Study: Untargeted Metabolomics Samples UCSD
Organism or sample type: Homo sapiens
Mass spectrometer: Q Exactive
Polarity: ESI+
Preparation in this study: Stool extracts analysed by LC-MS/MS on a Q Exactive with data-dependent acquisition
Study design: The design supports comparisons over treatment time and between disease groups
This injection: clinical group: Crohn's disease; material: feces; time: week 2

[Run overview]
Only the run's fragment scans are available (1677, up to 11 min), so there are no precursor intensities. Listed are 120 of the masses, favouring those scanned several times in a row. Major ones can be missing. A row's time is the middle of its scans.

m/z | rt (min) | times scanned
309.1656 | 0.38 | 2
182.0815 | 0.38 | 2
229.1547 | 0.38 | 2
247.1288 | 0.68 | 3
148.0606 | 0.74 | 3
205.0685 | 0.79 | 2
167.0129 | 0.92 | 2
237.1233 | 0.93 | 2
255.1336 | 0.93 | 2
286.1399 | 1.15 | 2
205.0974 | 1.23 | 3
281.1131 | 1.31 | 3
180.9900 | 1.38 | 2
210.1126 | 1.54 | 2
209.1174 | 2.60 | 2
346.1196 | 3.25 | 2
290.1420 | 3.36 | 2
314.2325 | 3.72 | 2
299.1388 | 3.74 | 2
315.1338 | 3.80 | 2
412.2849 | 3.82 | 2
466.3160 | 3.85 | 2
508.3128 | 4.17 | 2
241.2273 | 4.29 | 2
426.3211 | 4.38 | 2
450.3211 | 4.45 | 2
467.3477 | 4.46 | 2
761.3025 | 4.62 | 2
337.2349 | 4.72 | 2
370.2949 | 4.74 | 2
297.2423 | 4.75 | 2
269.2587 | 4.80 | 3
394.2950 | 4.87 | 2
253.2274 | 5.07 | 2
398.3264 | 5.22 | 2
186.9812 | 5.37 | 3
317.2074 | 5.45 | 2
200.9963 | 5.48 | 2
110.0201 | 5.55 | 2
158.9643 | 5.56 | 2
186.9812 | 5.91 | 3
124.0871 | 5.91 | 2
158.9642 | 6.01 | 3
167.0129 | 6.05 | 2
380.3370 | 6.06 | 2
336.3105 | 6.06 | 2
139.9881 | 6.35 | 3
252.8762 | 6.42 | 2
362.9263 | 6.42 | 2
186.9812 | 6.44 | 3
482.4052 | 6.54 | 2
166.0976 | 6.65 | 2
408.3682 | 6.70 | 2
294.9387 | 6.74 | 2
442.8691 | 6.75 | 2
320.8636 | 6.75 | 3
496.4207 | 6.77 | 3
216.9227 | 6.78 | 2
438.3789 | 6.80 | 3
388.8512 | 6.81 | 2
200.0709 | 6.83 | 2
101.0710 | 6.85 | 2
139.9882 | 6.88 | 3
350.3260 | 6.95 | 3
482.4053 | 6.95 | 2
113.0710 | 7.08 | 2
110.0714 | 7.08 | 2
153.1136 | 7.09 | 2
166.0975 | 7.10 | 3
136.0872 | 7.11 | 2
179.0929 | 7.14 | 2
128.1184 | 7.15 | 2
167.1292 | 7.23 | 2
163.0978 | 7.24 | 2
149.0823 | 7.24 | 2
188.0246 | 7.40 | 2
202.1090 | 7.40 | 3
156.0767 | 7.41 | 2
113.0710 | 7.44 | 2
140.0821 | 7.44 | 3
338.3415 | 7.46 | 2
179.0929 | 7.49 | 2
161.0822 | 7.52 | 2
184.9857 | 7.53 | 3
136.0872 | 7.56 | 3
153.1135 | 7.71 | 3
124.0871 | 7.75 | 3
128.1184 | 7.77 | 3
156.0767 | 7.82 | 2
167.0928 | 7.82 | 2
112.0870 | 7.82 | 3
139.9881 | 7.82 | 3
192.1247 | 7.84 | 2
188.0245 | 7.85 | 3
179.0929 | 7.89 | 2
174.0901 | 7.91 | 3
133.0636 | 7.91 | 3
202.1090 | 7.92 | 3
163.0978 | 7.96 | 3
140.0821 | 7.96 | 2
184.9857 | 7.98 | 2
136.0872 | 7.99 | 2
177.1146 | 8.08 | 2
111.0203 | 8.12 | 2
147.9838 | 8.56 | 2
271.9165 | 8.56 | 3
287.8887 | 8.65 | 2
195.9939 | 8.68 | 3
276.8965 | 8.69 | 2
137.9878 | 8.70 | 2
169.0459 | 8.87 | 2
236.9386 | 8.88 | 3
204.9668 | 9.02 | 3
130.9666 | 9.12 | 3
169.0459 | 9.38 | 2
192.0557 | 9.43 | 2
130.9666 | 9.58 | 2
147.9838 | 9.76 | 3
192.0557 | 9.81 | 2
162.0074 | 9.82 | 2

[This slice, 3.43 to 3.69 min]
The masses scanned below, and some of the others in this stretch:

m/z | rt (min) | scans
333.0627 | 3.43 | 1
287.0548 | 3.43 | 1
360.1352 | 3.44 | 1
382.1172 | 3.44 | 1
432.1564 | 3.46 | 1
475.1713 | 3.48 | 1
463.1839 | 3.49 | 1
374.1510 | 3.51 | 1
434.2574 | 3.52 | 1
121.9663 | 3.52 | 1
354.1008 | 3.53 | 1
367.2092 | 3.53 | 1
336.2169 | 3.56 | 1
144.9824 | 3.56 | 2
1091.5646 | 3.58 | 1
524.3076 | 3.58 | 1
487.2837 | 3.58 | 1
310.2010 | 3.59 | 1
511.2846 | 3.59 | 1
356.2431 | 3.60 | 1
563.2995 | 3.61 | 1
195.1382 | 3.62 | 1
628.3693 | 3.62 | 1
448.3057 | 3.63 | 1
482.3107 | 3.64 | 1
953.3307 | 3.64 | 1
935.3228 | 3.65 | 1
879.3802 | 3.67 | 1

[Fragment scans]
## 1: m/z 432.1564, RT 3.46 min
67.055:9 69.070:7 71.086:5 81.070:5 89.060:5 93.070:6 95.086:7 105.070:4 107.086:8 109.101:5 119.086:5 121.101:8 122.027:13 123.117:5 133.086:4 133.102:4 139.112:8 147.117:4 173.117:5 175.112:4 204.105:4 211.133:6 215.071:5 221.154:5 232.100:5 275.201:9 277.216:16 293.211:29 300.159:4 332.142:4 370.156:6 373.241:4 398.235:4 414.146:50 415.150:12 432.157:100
[M+H]+ of C21H22FN3O6; best candidate, uncertain: O=C(O)CCC(=O)N1CCN(c2cc3c(cc2F)c(=O)c(C(=O)O)cn3C2CC2)CC1. Confidence 0.62. Class: Quinolines and derivatives. A better scan would help confirm this.
Assigned peaks: m/z 432.157 C21H23FN3O6+ (precursor) | m/z 414.146 C21H21FN3O5+ (H2O lost) | m/z 370.156 C20H21FN3O3+ (CH2O3 lost) | m/z 300.159 C18H22NO3+ | m/z 211.133 C12H19O3+ | m/z 173.117 C9H17O3+ | m/z 147.117 C11H15+ | m/z 139.112 C9H15O+ | m/z 123.117 C9H15+ | m/z 122.027 C6H3FN2+• | m/z 121.101 C9H13+ | m/z 119.086 C9H11+ | m/z 109.101 C8H13+ | m/z 107.086 C8H11+ | m/z 105.070 C8H9+ | m/z 95.086 C7H11+ | m/z 93.070 C7H9+ | m/z 81.070 C6H9+ | m/z 71.086 C5H11+ | m/z 69.070 C5H9+ | m/z 67.055 C5H7+
Candidates for C21H22FN3O6 [M+H]+, with the chance of each: 0.62 O=C(O)CCC(=O)N1CCN(c2cc3c(cc2F)c(=O)c(C(=O)O)cn3C2CC2)CC1 | 0.38 something else

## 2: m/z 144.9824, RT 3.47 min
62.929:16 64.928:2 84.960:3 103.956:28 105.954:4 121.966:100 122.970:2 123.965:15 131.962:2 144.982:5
Reads as inorganic or metal-containing ion. Confidence 0.80.

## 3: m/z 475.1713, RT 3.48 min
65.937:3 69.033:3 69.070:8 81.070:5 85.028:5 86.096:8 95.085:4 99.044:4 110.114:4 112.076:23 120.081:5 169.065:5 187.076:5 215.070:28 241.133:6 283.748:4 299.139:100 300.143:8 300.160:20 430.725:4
Precursor loses C6H8O6 to 299.139. Small ions: 120.081 C8H10N+, 112.076 C6H10NO+, 86.096 C5H12N+, 85.028 C4H5O2+, 81.070 C6H9+, 69.070 C5H9+.

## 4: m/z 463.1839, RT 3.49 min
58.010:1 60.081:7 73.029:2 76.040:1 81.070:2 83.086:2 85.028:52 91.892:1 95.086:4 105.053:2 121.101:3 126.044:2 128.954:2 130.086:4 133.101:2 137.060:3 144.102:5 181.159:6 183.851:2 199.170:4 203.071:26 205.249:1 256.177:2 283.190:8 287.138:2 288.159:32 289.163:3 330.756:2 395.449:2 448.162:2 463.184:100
[M+Na]+ of C24H28N2O6; probably Diferuloyl putrescine, COc1cc(C=CC(=O)NCCCCNC(=O)C=Cc2ccc(O)c(OC)c2)ccc1O or a near isomer. Confidence 0.82. Class: Cinnamic acids and derivatives. This ion alone may not settle the call.
Assigned peaks: m/z 463.184 C24H28N2NaO6+ (precursor) | m/z 288.159 C17H22NO3+ | m/z 203.071 C12H11O3+ | m/z 199.170 C12H23O2+ | m/z 181.159 C12H21O+ | m/z 144.102 C7H14NO2+ | m/z 137.060 C8H9O2+ | m/z 130.086 C6H12NO2+ | m/z 121.101 C9H13+ | m/z 95.086 C7H11+ | m/z 85.028 C4H5O2+ | m/z 83.086 C6H11+ | m/z 81.070 C6H9+ | m/z 73.029 C3H5O2+ | m/z 60.081 C3H10N+

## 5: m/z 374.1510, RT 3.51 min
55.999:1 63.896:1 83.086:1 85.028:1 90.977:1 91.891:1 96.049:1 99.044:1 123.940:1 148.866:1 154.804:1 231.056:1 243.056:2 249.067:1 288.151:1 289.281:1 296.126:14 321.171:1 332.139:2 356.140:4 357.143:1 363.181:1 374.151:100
Composition C19H21FN3O4+; not identified further. A better scan would help confirm this.

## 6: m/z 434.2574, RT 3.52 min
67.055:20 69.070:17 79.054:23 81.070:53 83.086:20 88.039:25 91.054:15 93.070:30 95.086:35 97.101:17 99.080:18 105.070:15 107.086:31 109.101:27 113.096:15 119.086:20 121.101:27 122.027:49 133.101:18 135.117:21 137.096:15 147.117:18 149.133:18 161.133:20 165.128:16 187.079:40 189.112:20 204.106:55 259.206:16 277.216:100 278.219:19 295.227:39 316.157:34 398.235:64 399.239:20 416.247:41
Likely formula C21H39NO6S ([M+H]+, ion C21H40NO6S+). Confidence 0.95.
Assigned peaks: m/z 416.247 C21H38NO5S+ (H2O lost) | m/z 398.235 C21H36NO4S+ (2 H2O lost) | m/z 316.157 C15H26NO4S+ | m/z 295.227 C18H31O3+ | m/z 277.216 C18H29O2+ | m/z 259.206 C18H27O+ | m/z 204.106 C9H18NO2S+ | m/z 189.112 C9H17O4+ | m/z 187.079 C9H15O2S+ | m/z 165.128 C11H17O+ | m/z 161.133 C12H17+ | m/z 149.133 C11H17+ | m/z 147.117 C11H15+ | m/z 137.096 C9H13O+ | m/z 135.117 C10H15+ | m/z 133.101 C10H13+ | m/z 122.027 C3H8NO2S+ | m/z 121.101 C9H13+ | m/z 119.086 C9H11+ | m/z 113.096 C7H13O+ | m/z 109.101 C8H13+ | m/z 107.086 C8H11+ | m/z 105.070 C8H9+ | m/z 99.080 C6H11O+ | m/z 97.101 C7H13+ | m/z 95.086 C7H11+ | m/z 93.070 C7H9+ | m/z 91.054 C7H7+ | m/z 88.039 C3H6NO2+ | m/z 83.086 C6H11+ | m/z 81.070 C6H9+ | m/z 79.054 C6H7+ | m/z 69.070 C5H9+ | m/z 67.055 C5H7+

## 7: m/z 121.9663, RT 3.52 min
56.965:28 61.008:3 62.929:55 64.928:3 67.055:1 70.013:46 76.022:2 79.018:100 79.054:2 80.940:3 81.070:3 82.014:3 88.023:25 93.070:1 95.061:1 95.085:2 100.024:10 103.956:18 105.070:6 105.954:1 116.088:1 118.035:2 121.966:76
Precursor loses H2O to 103.956.

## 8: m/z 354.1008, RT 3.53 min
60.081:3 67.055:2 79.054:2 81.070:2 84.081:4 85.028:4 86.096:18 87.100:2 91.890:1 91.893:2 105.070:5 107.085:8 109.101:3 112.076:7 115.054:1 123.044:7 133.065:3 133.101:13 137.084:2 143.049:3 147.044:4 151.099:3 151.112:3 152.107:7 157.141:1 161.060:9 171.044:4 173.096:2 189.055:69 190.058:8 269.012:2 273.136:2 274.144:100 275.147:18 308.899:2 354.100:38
Likely formula C16H19NO6S ([M+H]+, ion C16H20NO6S+). Confidence 0.99.
Assigned peaks: m/z 354.100 C16H20NO6S+ (precursor) | m/z 274.144 C16H20NO3+ (SO3 lost) | m/z 189.055 C11H9O3+ | m/z 161.060 C10H9O2+ | m/z 152.107 C9H14NO+ | m/z 133.101 C10H13+ | m/z 123.044 C7H7O2+ | m/z 112.076 C6H10NO+ | m/z 107.085 C8H11+ | m/z 105.070 C8H9+ | m/z 86.096 C5H12N+ | m/z 85.028 C4H5O2+ | m/z 84.081 C5H10N+
Candidates for C16H19NO6S [M+H]+, with the chance of each: 0.06 O=C(C=CC=Cc1ccc(OS(=O)(=O)O)c(O)c1)N1CCCCC1 (in silico) | 0.05 O=C(C=CC=Cc1ccc(O)c(OS(=O)(=O)O)c1)N1CCCCC1 (in silico) | 0.89 something else

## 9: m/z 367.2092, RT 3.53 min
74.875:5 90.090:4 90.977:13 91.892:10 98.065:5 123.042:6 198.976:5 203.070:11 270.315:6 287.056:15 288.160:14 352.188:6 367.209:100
Tentative composition C18H32NaO6+. A better scan would help confirm this.

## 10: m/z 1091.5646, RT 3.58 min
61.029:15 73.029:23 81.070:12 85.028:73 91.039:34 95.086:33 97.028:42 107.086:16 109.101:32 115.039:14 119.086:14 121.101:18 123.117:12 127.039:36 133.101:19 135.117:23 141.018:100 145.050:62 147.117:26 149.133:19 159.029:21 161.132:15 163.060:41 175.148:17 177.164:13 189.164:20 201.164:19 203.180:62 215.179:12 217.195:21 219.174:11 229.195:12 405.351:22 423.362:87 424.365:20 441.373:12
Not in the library, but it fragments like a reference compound (CC1(C)CCC2(COC3OC(CO)C(O)C(O)C3O)C(O)CC3(C)C(=CCC4C5(C)CCC(OC6OC(COC7OC(COC8OCC(O)C(O)C8O)C(O)C(O)C7O)C(O)C(O)C6O)C(C)(C)C5CCC43C)C2C1) offset by +13.9793 = +O -H2. Ion C53H87O23+, neutral C53H86O23. The formula is firmer than the structure.
Assigned peaks: m/z 423.362 C30H47O+ | m/z 219.174 C15H23O+ | m/z 217.195 C16H25+ | m/z 215.179 C16H23+ | m/z 203.180 C15H23+ | m/z 201.164 C15H21+ | m/z 189.164 C14H21+ | m/z 177.164 C13H21+ | m/z 175.148 C13H19+ | m/z 161.132 C12H17+ | m/z 159.029 C6H7O5+ | m/z 149.133 C11H17+ | m/z 147.117 C11H15+ | m/z 145.050 C6H9O4+ | m/z 141.018 C6H5O4+ | m/z 135.117 C10H15+ | m/z 133.101 C10H13+ | m/z 127.039 C6H7O3+ | m/z 123.117 C9H15+ | m/z 121.101 C9H13+ | m/z 119.086 C9H11+ | m/z 115.039 C5H7O3+ | m/z 109.101 C8H13+ | m/z 107.086 C8H11+ | m/z 97.028 C5H5O2+ | m/z 95.086 C7H11+ | m/z 91.039 C3H7O3+ | m/z 85.028 C4H5O2+ | m/z 81.070 C6H9+

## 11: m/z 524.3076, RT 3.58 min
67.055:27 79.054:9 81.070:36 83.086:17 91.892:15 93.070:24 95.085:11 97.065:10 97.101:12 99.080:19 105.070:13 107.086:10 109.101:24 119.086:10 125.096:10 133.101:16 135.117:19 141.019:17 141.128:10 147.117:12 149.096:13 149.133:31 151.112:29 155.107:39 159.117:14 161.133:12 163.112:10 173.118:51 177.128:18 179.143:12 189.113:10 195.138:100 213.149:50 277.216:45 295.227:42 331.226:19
Likely formula C24H42O11 ([M+NH4]+, ion C24H46NO11+). Confidence 0.95. Class: Fatty Acyls.
Assigned peaks: m/z 331.226 C21H31O3+ | m/z 295.227 C18H31O3+ | m/z 277.216 C18H29O2+ | m/z 213.149 C12H21O3+ | m/z 195.138 C12H19O2+ | m/z 179.143 C12H19O+ | m/z 177.128 C12H17O+ | m/z 173.118 C9H17O3+ | m/z 163.112 C11H15O+ | m/z 161.133 C12H17+ | m/z 159.117 C12H15+ | m/z 155.107 C9H15O2+ | m/z 151.112 C10H15O+ | m/z 149.133 C11H17+ | m/z 149.096 C10H13O+ | m/z 147.117 C11H15+ | m/z 141.128 C9H17O+ | m/z 141.019 C6H5O4+ | m/z 135.117 C10H15+ | m/z 133.101 C10H13+ | m/z 125.096 C8H13O+ | m/z 119.086 C9H11+ | m/z 109.101 C8H13+ | m/z 107.086 C8H11+ | m/z 105.070 C8H9+ | m/z 99.080 C6H11O+ | m/z 97.101 C7H13+ | m/z 97.065 C6H9O+ | m/z 95.085 C7H11+ | m/z 93.070 C7H9+ | m/z 83.086 C6H11+ | m/z 81.070 C6H9+ | m/z 79.054 C6H7+ | m/z 67.055 C5H7+

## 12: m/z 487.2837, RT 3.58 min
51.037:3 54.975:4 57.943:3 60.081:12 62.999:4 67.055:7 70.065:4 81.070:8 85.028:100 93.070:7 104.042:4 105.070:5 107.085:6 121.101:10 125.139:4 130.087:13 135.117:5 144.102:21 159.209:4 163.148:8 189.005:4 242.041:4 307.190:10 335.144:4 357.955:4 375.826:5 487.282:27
Small ions: 163.148 C12H19+, 144.102 C7H14NO2+, 135.117 C10H15+, 130.087 C6H12NO2+, 121.101 C9H13+, 107.085 C8H11+, 93.070 C7H9+, 85.028 C4H5O2+, 81.070 C6H9+, 67.055 C5H7+, 60.081 C3H10N+. Commonly read as 85.028 (the acylcarnitine marker), though other structures fit.

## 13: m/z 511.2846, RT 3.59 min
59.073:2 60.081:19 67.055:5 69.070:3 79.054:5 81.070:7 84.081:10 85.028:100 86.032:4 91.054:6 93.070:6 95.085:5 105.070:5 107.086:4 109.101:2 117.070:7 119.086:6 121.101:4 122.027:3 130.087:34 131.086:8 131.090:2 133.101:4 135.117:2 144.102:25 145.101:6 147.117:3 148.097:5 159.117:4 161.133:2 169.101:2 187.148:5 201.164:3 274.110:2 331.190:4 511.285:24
Small ions: 145.101 C11H13+, 144.102 C7H14NO2+, 131.086 C10H11+, 130.087 C6H12NO2+, 119.086 C9H11+, 117.070 C9H9+, 105.070 C8H9+, 95.085 C7H11+, 93.070 C7H9+, 91.054 C7H7+, 85.028 C4H5O2+, 84.081 C5H10N+, 81.070 C6H9+, 79.054 C6H7+, 67.055 C5H7+, 60.081 C3H10N+. Commonly read as 85.028 (the acylcarnitine marker), though other structures fit. Ranked ion formulas (unconfirmed): C22H43N2O11+ 0.08.

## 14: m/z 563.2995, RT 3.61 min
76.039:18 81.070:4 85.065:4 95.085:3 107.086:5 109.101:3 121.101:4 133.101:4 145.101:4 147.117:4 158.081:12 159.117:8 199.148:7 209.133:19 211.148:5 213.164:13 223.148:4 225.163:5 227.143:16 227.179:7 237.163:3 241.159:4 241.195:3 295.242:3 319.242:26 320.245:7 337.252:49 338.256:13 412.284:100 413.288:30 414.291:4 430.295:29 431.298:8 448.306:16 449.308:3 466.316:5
Composition C26H47N2O9S+; not identified further.

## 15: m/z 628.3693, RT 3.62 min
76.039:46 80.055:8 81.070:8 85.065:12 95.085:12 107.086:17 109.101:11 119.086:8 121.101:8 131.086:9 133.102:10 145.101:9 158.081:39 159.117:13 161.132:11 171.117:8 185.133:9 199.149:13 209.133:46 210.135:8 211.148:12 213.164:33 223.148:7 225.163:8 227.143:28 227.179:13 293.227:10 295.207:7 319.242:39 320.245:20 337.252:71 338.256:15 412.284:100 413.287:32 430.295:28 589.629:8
Likely formula C32H53NO11 ([M+H]+, ion C32H54NO11+). Confidence 0.94. Class: Steroids and steroid derivatives.
Assigned peaks: m/z 430.295 C26H40NO4+ | m/z 337.252 C24H33O+ | m/z 319.242 C24H31+ | m/z 295.207 C21H27O+ | m/z 293.227 C22H29+ | m/z 227.179 C17H23+ | m/z 227.143 C16H19O+ | m/z 225.163 C17H21+ | m/z 223.148 C17H19+ | m/z 213.164 C16H21+ | m/z 211.148 C16H19+ | m/z 209.133 C16H17+ | m/z 199.149 C15H19+ | m/z 185.133 C14H17+ | m/z 171.117 C13H15+ | m/z 161.132 C12H17+ | m/z 159.117 C12H15+ | m/z 158.081 C7H12NO3+ | m/z 145.101 C11H13+ | m/z 133.102 C10H13+ | m/z 131.086 C10H11+ | m/z 121.101 C9H13+ | m/z 119.086 C9H11+ | m/z 109.101 C8H13+ | m/z 107.086 C8H11+ | m/z 95.085 C7H11+ | m/z 85.065 C5H9O+ | m/z 81.070 C6H9+ | m/z 76.039 C2H6NO2+
Candidates for C32H53NO11 [M+H]+, with the chance of each: 0.08 CC(CCC(=O)NCC(=O)O)C1CCC2C3C(O)CC4CC(OC5OC(CO)C(O)C(O)C5O)CCC4(C)C3CC(O)C12C (in silico) | 0.03 CC(CCC(=O)NCC(=O)O)C1CCC2C3C(O)CC4CC(O)CCC4(C)C3CC(OC3OC(CO)C(O)C(O)C3O)C12C (in silico) | 0.89 something else

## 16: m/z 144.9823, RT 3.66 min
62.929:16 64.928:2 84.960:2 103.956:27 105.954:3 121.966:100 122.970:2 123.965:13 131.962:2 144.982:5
Reads as inorganic or metal-containing ion. Confidence 0.80.

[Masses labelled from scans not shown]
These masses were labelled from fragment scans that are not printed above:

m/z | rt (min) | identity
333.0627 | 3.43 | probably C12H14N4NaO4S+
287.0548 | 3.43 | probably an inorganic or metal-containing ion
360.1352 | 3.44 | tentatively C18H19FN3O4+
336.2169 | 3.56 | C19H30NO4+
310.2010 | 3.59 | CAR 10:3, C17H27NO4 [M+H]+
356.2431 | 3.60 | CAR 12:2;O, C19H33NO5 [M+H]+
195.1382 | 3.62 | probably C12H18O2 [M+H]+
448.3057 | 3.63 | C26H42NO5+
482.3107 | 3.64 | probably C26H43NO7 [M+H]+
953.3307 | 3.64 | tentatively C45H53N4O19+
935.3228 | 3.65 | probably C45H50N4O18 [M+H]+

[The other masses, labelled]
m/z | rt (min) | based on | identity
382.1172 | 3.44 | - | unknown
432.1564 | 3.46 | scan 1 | tentatively O=C(O)CCC(=O)N1CCN(c2cc3c(cc2F)c(=O)c(C(=O)O)cn3C2CC2)CC1, C21H22FN3O6 [M+H]+
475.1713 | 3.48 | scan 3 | unknown
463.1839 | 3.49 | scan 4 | likely Diferuloyl putrescine or an isomer, C24H28N2O6 [M+Na]+
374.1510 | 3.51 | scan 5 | probably C19H21FN3O4+
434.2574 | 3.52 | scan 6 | probably C21H39NO6S [M+H]+
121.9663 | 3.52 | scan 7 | unknown
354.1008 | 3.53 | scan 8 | probably C16H19NO6S [M+H]+
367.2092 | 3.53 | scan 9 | tentatively C18H32NaO6+
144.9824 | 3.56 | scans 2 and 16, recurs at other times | probably an inorganic or metal-containing ion (perhaps background, or a peak's tail)
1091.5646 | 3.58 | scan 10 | C53H87O23+
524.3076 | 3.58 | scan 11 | probably C24H42O11 [M+NH4]+
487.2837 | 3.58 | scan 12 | unknown
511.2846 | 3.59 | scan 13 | unknown
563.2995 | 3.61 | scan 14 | probably C26H47N2O9S+
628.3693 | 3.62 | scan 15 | probably C32H53NO11 [M+H]+
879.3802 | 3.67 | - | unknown